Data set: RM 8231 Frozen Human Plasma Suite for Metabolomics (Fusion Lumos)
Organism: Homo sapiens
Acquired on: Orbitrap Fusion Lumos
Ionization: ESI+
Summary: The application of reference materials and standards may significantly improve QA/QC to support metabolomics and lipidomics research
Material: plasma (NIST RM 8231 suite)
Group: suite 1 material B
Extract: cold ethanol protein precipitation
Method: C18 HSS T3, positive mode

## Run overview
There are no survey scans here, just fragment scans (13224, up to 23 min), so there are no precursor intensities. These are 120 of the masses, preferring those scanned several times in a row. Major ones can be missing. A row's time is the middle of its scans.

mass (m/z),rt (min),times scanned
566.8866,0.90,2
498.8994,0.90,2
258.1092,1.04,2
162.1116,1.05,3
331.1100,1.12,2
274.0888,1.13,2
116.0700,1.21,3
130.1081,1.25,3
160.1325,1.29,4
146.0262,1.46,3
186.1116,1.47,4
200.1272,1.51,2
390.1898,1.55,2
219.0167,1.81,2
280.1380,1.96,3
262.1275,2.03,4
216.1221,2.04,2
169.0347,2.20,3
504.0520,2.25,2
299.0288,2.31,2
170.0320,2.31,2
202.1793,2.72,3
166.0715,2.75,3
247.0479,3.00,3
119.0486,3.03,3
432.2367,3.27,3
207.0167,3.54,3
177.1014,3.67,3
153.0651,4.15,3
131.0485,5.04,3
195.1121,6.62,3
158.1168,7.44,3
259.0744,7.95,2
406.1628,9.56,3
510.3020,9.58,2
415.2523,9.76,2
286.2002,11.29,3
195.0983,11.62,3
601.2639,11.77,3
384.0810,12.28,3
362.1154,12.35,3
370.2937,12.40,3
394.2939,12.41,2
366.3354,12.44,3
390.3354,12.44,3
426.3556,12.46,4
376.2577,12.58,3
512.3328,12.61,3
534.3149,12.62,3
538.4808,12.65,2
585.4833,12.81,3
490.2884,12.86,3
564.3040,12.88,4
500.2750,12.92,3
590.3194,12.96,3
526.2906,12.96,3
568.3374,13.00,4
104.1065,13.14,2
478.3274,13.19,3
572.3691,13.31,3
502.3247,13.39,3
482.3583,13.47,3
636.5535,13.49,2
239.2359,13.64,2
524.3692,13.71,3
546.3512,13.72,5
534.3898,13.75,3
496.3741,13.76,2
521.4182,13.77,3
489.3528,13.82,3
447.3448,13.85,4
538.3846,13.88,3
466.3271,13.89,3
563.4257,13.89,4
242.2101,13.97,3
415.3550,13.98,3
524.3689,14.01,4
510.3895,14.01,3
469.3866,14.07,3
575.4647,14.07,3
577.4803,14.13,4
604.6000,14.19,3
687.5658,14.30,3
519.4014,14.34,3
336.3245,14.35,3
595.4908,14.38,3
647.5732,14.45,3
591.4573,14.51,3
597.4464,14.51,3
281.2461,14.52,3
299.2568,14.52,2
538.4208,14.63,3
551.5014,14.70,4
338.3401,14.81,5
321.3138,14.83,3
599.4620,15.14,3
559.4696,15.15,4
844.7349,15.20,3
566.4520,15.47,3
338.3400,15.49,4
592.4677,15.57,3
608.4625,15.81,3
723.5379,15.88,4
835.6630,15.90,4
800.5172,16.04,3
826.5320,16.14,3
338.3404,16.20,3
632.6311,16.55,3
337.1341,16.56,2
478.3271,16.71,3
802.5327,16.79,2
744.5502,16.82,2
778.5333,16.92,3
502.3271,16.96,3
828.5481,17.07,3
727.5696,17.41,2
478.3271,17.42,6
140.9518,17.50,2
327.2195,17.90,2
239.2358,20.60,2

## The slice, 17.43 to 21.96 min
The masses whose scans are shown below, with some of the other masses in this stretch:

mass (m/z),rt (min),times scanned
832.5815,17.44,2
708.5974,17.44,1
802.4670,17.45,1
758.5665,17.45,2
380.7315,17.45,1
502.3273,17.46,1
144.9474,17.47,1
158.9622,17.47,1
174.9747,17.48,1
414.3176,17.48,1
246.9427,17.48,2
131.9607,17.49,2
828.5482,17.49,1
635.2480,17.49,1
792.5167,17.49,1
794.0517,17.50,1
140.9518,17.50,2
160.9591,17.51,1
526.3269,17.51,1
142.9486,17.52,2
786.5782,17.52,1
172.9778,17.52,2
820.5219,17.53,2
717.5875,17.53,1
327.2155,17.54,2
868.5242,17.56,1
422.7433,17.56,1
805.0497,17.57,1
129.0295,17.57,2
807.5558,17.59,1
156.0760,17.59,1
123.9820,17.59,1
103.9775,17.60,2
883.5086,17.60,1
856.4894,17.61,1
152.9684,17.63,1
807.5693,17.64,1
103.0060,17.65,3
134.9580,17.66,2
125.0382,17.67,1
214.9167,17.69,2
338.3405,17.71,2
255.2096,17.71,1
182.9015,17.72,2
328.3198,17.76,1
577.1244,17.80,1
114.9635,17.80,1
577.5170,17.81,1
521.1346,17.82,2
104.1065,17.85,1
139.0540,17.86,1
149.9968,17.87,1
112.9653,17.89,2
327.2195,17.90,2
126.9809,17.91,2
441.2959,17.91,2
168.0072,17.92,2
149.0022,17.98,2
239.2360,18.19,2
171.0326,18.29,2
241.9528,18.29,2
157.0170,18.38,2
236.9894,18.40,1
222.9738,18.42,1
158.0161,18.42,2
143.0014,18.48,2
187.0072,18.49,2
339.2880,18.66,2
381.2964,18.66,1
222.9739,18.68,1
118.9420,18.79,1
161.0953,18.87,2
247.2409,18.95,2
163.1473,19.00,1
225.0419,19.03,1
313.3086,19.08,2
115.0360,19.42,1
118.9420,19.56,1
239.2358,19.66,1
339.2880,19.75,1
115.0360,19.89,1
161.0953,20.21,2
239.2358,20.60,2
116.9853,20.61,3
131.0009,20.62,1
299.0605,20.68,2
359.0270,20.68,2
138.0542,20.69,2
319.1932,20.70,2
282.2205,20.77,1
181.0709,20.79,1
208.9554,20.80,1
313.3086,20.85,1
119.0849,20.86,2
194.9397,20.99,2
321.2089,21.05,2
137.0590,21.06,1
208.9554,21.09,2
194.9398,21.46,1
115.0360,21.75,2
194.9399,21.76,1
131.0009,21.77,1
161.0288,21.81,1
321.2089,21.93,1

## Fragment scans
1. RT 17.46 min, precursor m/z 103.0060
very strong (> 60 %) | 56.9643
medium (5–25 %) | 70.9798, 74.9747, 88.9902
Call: Likely calcium adduct ion: CaC2H7O2+. Confidence 0.87.

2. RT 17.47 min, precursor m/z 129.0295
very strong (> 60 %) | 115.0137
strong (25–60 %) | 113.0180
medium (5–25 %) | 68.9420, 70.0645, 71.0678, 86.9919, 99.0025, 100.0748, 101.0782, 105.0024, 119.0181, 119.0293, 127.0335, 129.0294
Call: Likely magnesium adduct ion: MgC6H5N2+. Confidence 0.91.

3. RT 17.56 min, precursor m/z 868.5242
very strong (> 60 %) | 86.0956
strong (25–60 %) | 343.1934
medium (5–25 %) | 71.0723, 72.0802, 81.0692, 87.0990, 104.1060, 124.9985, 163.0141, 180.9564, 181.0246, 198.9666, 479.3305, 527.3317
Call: Small ions: 104.1060 C5H14NO+, 86.0956 C5H12N+, 81.0692 C6H9+, 72.0802 C4H10N+.

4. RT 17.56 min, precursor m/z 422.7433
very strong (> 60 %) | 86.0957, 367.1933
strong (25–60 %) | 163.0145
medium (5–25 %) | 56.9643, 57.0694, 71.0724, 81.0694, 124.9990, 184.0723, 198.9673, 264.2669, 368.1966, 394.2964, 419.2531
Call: Small ions: 86.0957 C5H12N+, 81.0694 C6H9+, 57.0694 C4H9+.

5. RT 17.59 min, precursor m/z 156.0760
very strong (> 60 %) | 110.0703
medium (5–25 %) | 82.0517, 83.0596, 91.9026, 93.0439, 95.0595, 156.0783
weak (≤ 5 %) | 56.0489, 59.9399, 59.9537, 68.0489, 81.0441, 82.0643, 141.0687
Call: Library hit: histidine; C6H9N3O2; [M+H]+; NC(Cc1cnc[nH]1)C(=O)O.
Assigned peaks: 56.0489 C3H6N+ | 68.0489 C4H6N+ (C2H4N2O2 lost) | 81.0441 C4H5N2+ from *Cc1cnc[nH]1 | 83.0596 C4H7N2+ from *Cc1cnc[nH]1 | 93.0439 C5H5N2+ (CH5NO2 lost) | 95.0595 C5H7N2+ (CH3NO2 lost) | 110.0703 C5H8N3+ histidine immonium

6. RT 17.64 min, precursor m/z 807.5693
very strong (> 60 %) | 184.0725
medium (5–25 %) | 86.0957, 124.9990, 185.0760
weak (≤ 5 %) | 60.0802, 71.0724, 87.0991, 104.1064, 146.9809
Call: A weak lead: PC 38:6, C46H80NO8P, [M+H]+. The selected precursor is its M+1 isotope peak. Confidence 0.55.

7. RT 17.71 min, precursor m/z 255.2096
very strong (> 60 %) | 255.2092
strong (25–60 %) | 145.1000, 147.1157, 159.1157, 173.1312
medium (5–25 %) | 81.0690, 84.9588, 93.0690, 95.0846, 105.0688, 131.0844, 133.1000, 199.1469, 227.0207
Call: Ion formula C19H27+; adduct and structure open. Confidence 1.00.
Possible structures for C19H30O2 [M+H-2H2O]+ (probability): CC12C=CCC1C1C(O)CC3CC(O)CCC3(C)C1CC2: 0.10 | other: 0.90
Assigned peaks: 81.0690 C6H9+ | 93.0690 C7H9+ | 95.0846 C7H11+ | 105.0688 C8H9+ | 131.0844 C10H11+ | 133.1000 C10H13+ | 145.1000 C11H13+ | 147.1157 C11H15+ | 159.1157 C12H15+ (C7H12 lost) | 173.1312 C13H17+ (C6H10 lost) | 199.1469 C15H19+ (C4H8 lost) | 255.2092 C19H27+ precursor

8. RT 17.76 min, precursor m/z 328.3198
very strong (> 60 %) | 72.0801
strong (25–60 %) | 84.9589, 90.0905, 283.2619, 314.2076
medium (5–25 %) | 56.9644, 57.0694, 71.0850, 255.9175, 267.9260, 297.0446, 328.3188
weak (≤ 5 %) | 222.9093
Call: Ion C20H42NO2+, likely [M+H]+ of C20H41NO2; structure open. Confidence 0.91.
Possible structures for C20H41NO2 [M+H]+ (probability): 2-(dimethylamino)ethyl hexadecanoate, CCCCCCCCCCCCCCCC(=O)OCCN(C)C: 0.16 | 1-(dimethylamino)ethyl hexadecanoate, CCCCCCCCCCCCCCCC(=O)OC(C)N(C)C: 0.09 | other: 0.75
Assigned peaks: 57.0694 C4H9+ | 71.0850 C5H11+ | 72.0801 C4H10N+ | 90.0905 C4H12NO+ | 283.2619 C18H35O2+ (C2H7N lost) | 328.3188 C20H42NO2+ precursor

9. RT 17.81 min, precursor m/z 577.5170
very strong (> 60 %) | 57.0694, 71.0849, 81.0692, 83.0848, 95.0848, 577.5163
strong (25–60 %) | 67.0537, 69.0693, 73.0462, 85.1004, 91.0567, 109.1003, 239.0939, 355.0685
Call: Ion formula C37H69O4+; adduct and structure open. Confidence 0.99.
Assigned peaks: 57.0694 C4H9+ | 67.0537 C5H7+ | 69.0693 C5H9+ | 71.0849 C5H11+ | 81.0692 C6H9+ | 83.0848 C6H11+ | 85.1004 C6H13+ | 95.0848 C7H11+ | 109.1003 C8H13+ | 577.5163 C37H69O4+ precursor

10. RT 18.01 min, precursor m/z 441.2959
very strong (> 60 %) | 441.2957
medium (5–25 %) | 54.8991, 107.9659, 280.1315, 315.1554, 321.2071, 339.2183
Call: Tentative composition C26H42NaO4+.

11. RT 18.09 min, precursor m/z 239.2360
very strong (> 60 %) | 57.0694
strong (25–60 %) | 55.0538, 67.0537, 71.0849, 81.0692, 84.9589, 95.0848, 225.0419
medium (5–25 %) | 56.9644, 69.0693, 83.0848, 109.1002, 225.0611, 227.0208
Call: Ion formula C16H31O+; adduct and structure open. Confidence 1.00.
Assigned peaks: 55.0538 C4H7+ | 57.0694 C4H9+ | 67.0537 C5H7+ | 69.0693 C5H9+ | 71.0849 C5H11+ | 81.0692 C6H9+ | 83.0848 C6H11+ | 95.0848 C7H11+ | 109.1002 C8H13+

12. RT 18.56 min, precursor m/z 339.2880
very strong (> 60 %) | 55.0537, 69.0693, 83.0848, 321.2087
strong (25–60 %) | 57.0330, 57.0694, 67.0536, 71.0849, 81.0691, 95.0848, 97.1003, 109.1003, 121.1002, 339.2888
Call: [M+H-H2O]+ of MG 18:1, C21H40O4; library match, given at the level the spectrum supports. Double-bond position and branching are not determined.
Assigned peaks: 55.0537 C4H7+ | 57.0330 C3H5O+ | 57.0694 C4H9+ | 67.0536 C5H7+ | 69.0693 C5H9+ | 71.0849 C5H11+ | 81.0691 C6H9+ | 83.0848 C6H11+ | 95.0848 C7H11+ | 97.1003 C7H13+ | 109.1003 C8H13+ | 121.1002 C9H13+ | 339.2888 C21H39O3+ precursor

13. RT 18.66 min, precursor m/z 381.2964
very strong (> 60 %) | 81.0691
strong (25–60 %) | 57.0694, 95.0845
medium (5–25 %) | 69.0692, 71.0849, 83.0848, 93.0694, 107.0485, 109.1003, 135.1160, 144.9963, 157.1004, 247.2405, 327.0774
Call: Likely the lipid MG 18:0 (C21H42O4, [M+Na]+). This ion alone may not settle the call. Confidence 0.76.
Assigned peaks: 57.0694 C4H9+ | 69.0692 C5H9+ | 71.0849 C5H11+ | 81.0691 C6H9+ | 83.0848 C6H11+ | 93.0694 C7H9+ | 95.0845 C7H11+ | 107.0485 C7H7O+ | 109.1003 C8H13+ | 135.1160 C10H15+ | 247.2405 C18H31+

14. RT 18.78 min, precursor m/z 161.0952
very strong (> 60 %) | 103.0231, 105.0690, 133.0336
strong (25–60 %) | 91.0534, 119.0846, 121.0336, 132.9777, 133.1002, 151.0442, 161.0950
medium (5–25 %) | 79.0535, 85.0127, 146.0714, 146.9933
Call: Ion formula C11H13O+; adduct and structure open.

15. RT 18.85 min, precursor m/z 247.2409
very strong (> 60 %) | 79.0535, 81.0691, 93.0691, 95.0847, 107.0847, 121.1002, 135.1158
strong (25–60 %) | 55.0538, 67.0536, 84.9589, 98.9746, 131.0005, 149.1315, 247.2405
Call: Ion formula C18H31+; adduct and structure open. Possibly formed in the source. Confidence 1.00.
Assigned peaks: 55.0538 C4H7+ | 67.0536 C5H7+ | 79.0535 C6H7+ | 81.0691 C6H9+ | 93.0691 C7H9+ | 95.0847 C7H11+ | 107.0847 C8H11+ | 121.1002 C9H13+ | 135.1158 C10H15+ | 149.1315 C11H17+ (C7H14 lost) | 247.2405 C18H31+ precursor

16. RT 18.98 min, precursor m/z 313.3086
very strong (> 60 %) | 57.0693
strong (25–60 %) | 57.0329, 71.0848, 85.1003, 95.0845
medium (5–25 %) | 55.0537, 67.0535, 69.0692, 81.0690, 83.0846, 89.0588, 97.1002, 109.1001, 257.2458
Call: Ion C20H41O2+, likely [M+H]+ of C20H40O2; structure open. Confidence 0.93.
Possible structures for C20H40O2 [M+H]+ (probability): eicosanoate, CCCCCCCCCCCCCCCCCCCC(=O)O: 0.13 | Butyl palmitate, CCCCCCCCCCCCCCCC(=O)OCCCC: 0.09 | Isobutyl palmitate, CCCCCCCCCCCCCCCC(=O)OCC(C)C: 0.05 | ethyl stearate, CCCCCCCCCCCCCCCCCC(=O)OCC: 0.04 | heptadecyl propanoate, CCCCCCCCCCCCCCCCCOC(=O)CC: 0.03 | other: 0.66
Assigned peaks: 55.0537 C4H7+ | 57.0329 C3H5O+ | 57.0693 C4H9+ | 67.0535 C5H7+ | 69.0692 C5H9+ | 71.0848 C5H11+ | 81.0690 C6H9+ | 83.0846 C6H11+ | 85.1003 C6H13+ | 95.0845 C7H11+ | 97.1002 C7H13+ | 109.1001 C8H13+ | 257.2458 C16H33O2+ (C4H8 lost)

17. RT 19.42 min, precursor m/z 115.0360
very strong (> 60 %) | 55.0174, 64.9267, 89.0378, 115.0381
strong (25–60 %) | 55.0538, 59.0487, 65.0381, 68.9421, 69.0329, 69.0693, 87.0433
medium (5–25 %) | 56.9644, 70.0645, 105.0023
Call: Small ions: 59.0487 C3H7O+.

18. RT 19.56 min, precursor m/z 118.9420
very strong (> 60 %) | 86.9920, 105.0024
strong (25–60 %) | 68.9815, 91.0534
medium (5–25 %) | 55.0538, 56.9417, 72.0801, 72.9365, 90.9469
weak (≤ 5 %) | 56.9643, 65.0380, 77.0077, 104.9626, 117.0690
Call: Mass differences fit CH2O2 to 72.9365.

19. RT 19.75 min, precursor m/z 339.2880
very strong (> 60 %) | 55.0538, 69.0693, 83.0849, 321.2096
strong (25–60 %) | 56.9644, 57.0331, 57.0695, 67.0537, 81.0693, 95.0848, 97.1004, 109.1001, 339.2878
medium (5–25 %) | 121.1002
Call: Ion C21H39O3+, likely [M+H-H2O]+ of C21H40O4; structure open. Confidence 0.94.
Assigned peaks: 55.0538 C4H7+ | 57.0331 C3H5O+ | 57.0695 C4H9+ | 67.0537 C5H7+ | 69.0693 C5H9+ | 81.0693 C6H9+ | 83.0849 C6H11+ | 95.0848 C7H11+ | 97.1004 C7H13+ | 109.1001 C8H13+ | 121.1002 C9H13+ | 339.2878 C21H39O3+ precursor

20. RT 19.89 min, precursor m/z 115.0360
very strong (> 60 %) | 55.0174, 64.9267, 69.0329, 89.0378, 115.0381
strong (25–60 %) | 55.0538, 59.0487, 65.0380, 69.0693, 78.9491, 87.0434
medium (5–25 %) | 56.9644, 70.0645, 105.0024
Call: Small ions: 59.0487 C3H7O+.

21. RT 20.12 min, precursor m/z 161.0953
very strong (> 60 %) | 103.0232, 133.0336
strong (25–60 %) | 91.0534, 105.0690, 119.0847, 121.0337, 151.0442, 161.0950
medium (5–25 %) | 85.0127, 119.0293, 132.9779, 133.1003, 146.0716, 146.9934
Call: Ion formula C11H13O+; adduct and structure open. Some main peaks are unassigned, so the spectrum may be mixed.

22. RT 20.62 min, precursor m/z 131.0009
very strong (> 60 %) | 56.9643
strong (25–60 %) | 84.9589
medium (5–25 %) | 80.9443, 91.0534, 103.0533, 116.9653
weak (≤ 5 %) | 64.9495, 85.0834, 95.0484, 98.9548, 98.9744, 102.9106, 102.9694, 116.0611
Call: Likely calcium adduct ion: CaC3H7O3+. Confidence 0.85.

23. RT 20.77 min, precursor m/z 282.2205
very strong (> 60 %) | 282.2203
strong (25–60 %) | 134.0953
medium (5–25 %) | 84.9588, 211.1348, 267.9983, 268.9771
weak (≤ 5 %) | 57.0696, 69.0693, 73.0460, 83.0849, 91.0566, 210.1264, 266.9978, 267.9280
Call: Ion formula C20H28N+; adduct and structure open.

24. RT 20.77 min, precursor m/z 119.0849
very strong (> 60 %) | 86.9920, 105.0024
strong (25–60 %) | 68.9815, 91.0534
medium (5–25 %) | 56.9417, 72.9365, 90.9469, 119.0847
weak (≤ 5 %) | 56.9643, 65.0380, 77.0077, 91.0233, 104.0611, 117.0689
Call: Ion formula C9H11+; adduct and structure open. Possibly formed in the source. Some main peaks are unassigned, so the spectrum may be mixed.

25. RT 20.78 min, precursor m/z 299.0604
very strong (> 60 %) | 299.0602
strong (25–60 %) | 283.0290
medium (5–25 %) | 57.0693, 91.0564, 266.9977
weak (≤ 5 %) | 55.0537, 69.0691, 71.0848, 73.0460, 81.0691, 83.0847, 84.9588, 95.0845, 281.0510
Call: Small ions: 95.0845 C7H11+, 83.0847 C6H11+, 81.0691 C6H9+, 71.0848 C5H11+, 69.0691 C5H9+, 57.0693 C4H9+, 55.0537 C4H7+.

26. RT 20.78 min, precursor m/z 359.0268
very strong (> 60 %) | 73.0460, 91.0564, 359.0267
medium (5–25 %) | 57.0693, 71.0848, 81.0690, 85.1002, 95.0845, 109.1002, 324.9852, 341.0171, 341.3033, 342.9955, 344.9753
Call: Small ions: 109.1002 C8H13+, 95.0845 C7H11+, 85.1002 C6H13+, 81.0690 C6H9+, 71.0848 C5H11+, 57.0693 C4H9+.

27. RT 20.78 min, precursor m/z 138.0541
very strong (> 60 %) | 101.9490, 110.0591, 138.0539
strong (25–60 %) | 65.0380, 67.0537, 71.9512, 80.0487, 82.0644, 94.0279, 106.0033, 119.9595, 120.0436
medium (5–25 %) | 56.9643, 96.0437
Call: Ion formula C7H8NO2+; adduct and structure open. Confidence 1.00.
Assigned peaks: 65.0380 C5H5+ (C2H3NO2 lost) | 67.0537 C5H7+ (C2HNO2 lost) | 80.0487 C5H6N+ (C2H2O2 lost) | 82.0644 C5H8N+ (C2O2 lost) | 94.0279 C5H4NO+ (C2H4O lost) | 96.0437 C5H6NO+ (C2H2O lost) | 110.0591 C6H8NO+ (CO lost) | 120.0436 C7H6NO+ (H2O lost) | 138.0539 C7H8NO2+ precursor

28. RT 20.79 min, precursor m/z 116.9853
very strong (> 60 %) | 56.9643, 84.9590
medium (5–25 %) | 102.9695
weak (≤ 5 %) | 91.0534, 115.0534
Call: Reads as inorganic or metal-containing ion. Confidence 0.80.

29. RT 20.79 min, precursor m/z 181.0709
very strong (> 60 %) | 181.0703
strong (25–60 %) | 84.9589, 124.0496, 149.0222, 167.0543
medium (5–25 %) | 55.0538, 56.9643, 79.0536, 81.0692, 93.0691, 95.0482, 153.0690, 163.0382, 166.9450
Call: Ion C7H9N4O2+, likely [M+H]+ of C7H8N4O2; structure open. Confidence 0.73.
Possible structures for C7H8N4O2 [M+H]+ (probability): Paraxanthine, Cn1c(O)nc2ncn(C)c2c1=O: 0.22 | Theophylline, Cn1c(=O)c2[nH]cnc2n(C)c1=O: 0.15 | Theobromine, Cn1cnc2c1c(=O)[nH]c(=O)n2C: 0.05 | other: 0.58
Assigned peaks: 55.0538 C4H7+ | 124.0496 C5H6N3O+ (C2H3NO lost) | 167.0543 C6H7N4O2+ (CH2 lost) | 181.0703 C7H9N4O2+ precursor

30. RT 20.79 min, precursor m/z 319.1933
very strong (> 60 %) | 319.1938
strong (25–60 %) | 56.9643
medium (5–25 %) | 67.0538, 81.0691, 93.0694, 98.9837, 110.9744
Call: Small ions: 93.0694 C7H9+, 81.0691 C6H9+, 67.0538 C5H7+.

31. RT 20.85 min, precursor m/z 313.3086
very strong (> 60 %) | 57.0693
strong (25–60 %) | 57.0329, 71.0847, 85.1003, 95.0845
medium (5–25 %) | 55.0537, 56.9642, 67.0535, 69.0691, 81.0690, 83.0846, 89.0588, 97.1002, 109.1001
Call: Ion C20H41O2+, likely [M+H]+ of C20H40O2; structure open. Confidence 0.93.
Possible structures for C20H40O2 [M+H]+ (probability): eicosanoate, CCCCCCCCCCCCCCCCCCCC(=O)O: 0.13 | Butyl palmitate, CCCCCCCCCCCCCCCC(=O)OCCCC: 0.09 | Isobutyl palmitate, CCCCCCCCCCCCCCCC(=O)OCC(C)C: 0.05 | ethyl stearate, CCCCCCCCCCCCCCCCCC(=O)OCC: 0.04 | heptadecyl propanoate, CCCCCCCCCCCCCCCCCOC(=O)CC: 0.03 | other: 0.66
Assigned peaks: 55.0537 C4H7+ | 57.0329 C3H5O+ | 57.0693 C4H9+ | 67.0535 C5H7+ | 69.0691 C5H9+ | 71.0847 C5H11+ | 81.0690 C6H9+ | 83.0846 C6H11+ | 85.1003 C6H13+ | 95.0845 C7H11+ | 97.1002 C7H13+ | 109.1001 C8H13+

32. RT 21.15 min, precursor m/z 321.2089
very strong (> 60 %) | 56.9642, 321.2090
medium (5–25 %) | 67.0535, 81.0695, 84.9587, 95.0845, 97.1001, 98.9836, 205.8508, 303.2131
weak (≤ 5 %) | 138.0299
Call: Small ions: 97.1001 C7H13+, 95.0845 C7H11+, 81.0695 C6H9+, 67.0535 C5H7+.

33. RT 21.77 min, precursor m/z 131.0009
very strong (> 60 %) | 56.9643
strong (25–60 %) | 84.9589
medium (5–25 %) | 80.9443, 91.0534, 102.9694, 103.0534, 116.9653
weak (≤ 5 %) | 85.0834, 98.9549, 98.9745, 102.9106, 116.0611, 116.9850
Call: Likely calcium adduct ion: CaC3H7O3+. Confidence 0.85.

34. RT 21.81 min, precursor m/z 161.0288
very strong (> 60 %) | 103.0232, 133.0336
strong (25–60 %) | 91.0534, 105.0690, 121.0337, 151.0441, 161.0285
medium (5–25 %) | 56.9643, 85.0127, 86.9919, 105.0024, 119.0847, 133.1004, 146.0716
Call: Mass differences fit CO to 133.0336.

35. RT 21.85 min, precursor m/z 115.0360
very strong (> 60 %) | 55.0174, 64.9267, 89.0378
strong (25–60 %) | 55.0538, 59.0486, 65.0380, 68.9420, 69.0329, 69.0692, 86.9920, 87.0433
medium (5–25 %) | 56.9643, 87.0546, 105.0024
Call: Small ions: 59.0486 C3H7O+.

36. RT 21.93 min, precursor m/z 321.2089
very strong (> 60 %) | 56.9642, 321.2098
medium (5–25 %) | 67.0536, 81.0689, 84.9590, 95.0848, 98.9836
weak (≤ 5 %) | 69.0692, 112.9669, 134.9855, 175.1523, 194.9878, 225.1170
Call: Small ions: 95.0848 C7H11+, 81.0689 C6H9+, 69.0692 C5H9+, 67.0536 C5H7+.

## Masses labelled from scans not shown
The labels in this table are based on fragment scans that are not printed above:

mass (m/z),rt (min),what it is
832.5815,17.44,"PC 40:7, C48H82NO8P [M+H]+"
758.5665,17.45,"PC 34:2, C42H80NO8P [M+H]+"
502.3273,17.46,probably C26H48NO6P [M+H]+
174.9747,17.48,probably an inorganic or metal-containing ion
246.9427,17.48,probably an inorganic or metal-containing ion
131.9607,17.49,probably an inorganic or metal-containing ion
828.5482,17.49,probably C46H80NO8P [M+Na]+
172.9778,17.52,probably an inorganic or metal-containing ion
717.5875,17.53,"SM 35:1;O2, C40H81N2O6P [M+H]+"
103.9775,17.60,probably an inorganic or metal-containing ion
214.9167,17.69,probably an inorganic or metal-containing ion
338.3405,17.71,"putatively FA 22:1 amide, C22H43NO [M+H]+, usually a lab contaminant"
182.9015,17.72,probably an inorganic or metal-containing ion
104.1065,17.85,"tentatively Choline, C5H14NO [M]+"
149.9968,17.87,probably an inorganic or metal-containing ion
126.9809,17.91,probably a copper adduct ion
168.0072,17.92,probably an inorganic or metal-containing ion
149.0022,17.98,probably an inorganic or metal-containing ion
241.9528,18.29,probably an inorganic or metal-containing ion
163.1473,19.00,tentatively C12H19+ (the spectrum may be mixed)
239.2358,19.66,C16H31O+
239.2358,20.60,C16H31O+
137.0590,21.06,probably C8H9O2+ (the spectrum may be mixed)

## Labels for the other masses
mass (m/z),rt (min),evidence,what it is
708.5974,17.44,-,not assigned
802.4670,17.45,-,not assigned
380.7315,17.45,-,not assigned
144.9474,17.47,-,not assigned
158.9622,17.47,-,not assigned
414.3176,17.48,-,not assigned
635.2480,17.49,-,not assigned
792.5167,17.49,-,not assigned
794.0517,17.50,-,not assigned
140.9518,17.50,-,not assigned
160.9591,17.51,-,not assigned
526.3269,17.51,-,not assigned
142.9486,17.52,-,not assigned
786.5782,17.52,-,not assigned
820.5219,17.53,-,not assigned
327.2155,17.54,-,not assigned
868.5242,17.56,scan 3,not assigned
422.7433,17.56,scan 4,not assigned
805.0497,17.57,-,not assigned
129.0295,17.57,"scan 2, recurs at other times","probably a magnesium adduct ion (perhaps background, or a peak's tail)"
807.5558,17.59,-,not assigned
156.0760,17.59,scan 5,"putatively histidine, C6H9N3O2 [M+H]+"
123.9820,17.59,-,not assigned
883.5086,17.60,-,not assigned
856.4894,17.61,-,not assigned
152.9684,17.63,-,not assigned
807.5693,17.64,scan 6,perhaps an isotope peak of C46H81NO8P+
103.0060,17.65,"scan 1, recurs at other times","probably a calcium adduct ion (perhaps background, or a peak's tail)"
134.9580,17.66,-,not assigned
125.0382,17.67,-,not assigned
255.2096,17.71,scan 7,C19H27+
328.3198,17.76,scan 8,probably C20H41NO2 [M+H]+
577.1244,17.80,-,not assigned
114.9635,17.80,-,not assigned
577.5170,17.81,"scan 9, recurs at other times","C37H69O4+ (perhaps background, or a peak's tail)"
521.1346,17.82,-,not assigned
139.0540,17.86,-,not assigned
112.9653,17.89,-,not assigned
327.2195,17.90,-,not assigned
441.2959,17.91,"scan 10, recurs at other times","tentatively C26H42NaO4+ (perhaps background, or a peak's tail)"
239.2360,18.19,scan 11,C16H31O+
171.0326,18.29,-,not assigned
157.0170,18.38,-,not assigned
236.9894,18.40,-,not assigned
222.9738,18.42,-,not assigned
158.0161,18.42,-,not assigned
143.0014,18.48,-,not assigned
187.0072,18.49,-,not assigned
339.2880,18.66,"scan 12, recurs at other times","putatively MG 18:1, C21H40O4 [M+H-H2O]+ (perhaps background, or a peak's tail)"
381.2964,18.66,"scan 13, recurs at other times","likely MG 18:0, C21H42O4 [M+Na]+ (perhaps background, or a peak's tail)"
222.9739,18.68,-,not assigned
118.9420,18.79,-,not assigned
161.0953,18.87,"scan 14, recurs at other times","probably C11H13O+ (perhaps background, or a peak's tail)"
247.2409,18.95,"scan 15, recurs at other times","C18H31+ (perhaps background, or a peak's tail)"
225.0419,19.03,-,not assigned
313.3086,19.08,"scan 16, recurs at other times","probably C20H40O2 [M+H]+ (perhaps background, or a peak's tail)"
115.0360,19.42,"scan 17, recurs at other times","not assigned (perhaps background, or a peak's tail)"
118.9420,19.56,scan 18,not assigned
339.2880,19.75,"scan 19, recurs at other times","probably C21H40O4 [M+H-H2O]+ (perhaps background, or a peak's tail)"
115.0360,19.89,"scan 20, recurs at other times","not assigned (perhaps background, or a peak's tail)"
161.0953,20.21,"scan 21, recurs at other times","probably C11H13O+ (the spectrum may be mixed) (perhaps background, or a peak's tail)"
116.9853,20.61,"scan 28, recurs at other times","probably an inorganic or metal-containing ion (perhaps background, or a peak's tail)"
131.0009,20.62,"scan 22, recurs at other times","probably a calcium adduct ion (perhaps background, or a peak's tail)"
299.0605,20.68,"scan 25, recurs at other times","not assigned (perhaps background, or a peak's tail)"
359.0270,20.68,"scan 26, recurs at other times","not assigned (perhaps background, or a peak's tail)"
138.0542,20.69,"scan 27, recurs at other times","C7H8NO2+ (perhaps background, or a peak's tail)"
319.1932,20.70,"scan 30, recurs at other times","not assigned (perhaps background, or a peak's tail)"
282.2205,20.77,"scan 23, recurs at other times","probably C20H28N+ (perhaps background, or a peak's tail)"
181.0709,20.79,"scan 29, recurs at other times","probably C7H8N4O2 [M+H]+ (perhaps background, or a peak's tail)"
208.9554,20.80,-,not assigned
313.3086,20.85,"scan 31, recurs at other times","probably C20H40O2 [M+H]+ (perhaps background, or a peak's tail)"
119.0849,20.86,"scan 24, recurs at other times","probably C9H11+ (the spectrum may be mixed) (perhaps background, or a peak's tail)"
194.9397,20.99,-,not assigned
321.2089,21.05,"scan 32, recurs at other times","not assigned (perhaps background, or a peak's tail)"
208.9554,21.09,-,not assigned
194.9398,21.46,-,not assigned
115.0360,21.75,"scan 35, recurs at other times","not assigned (perhaps background, or a peak's tail)"
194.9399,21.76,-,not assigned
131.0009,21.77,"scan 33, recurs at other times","probably a calcium adduct ion (perhaps background, or a peak's tail)"
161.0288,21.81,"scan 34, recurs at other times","not assigned (perhaps background, or a peak's tail)"
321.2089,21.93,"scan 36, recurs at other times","not assigned (perhaps background, or a peak's tail)"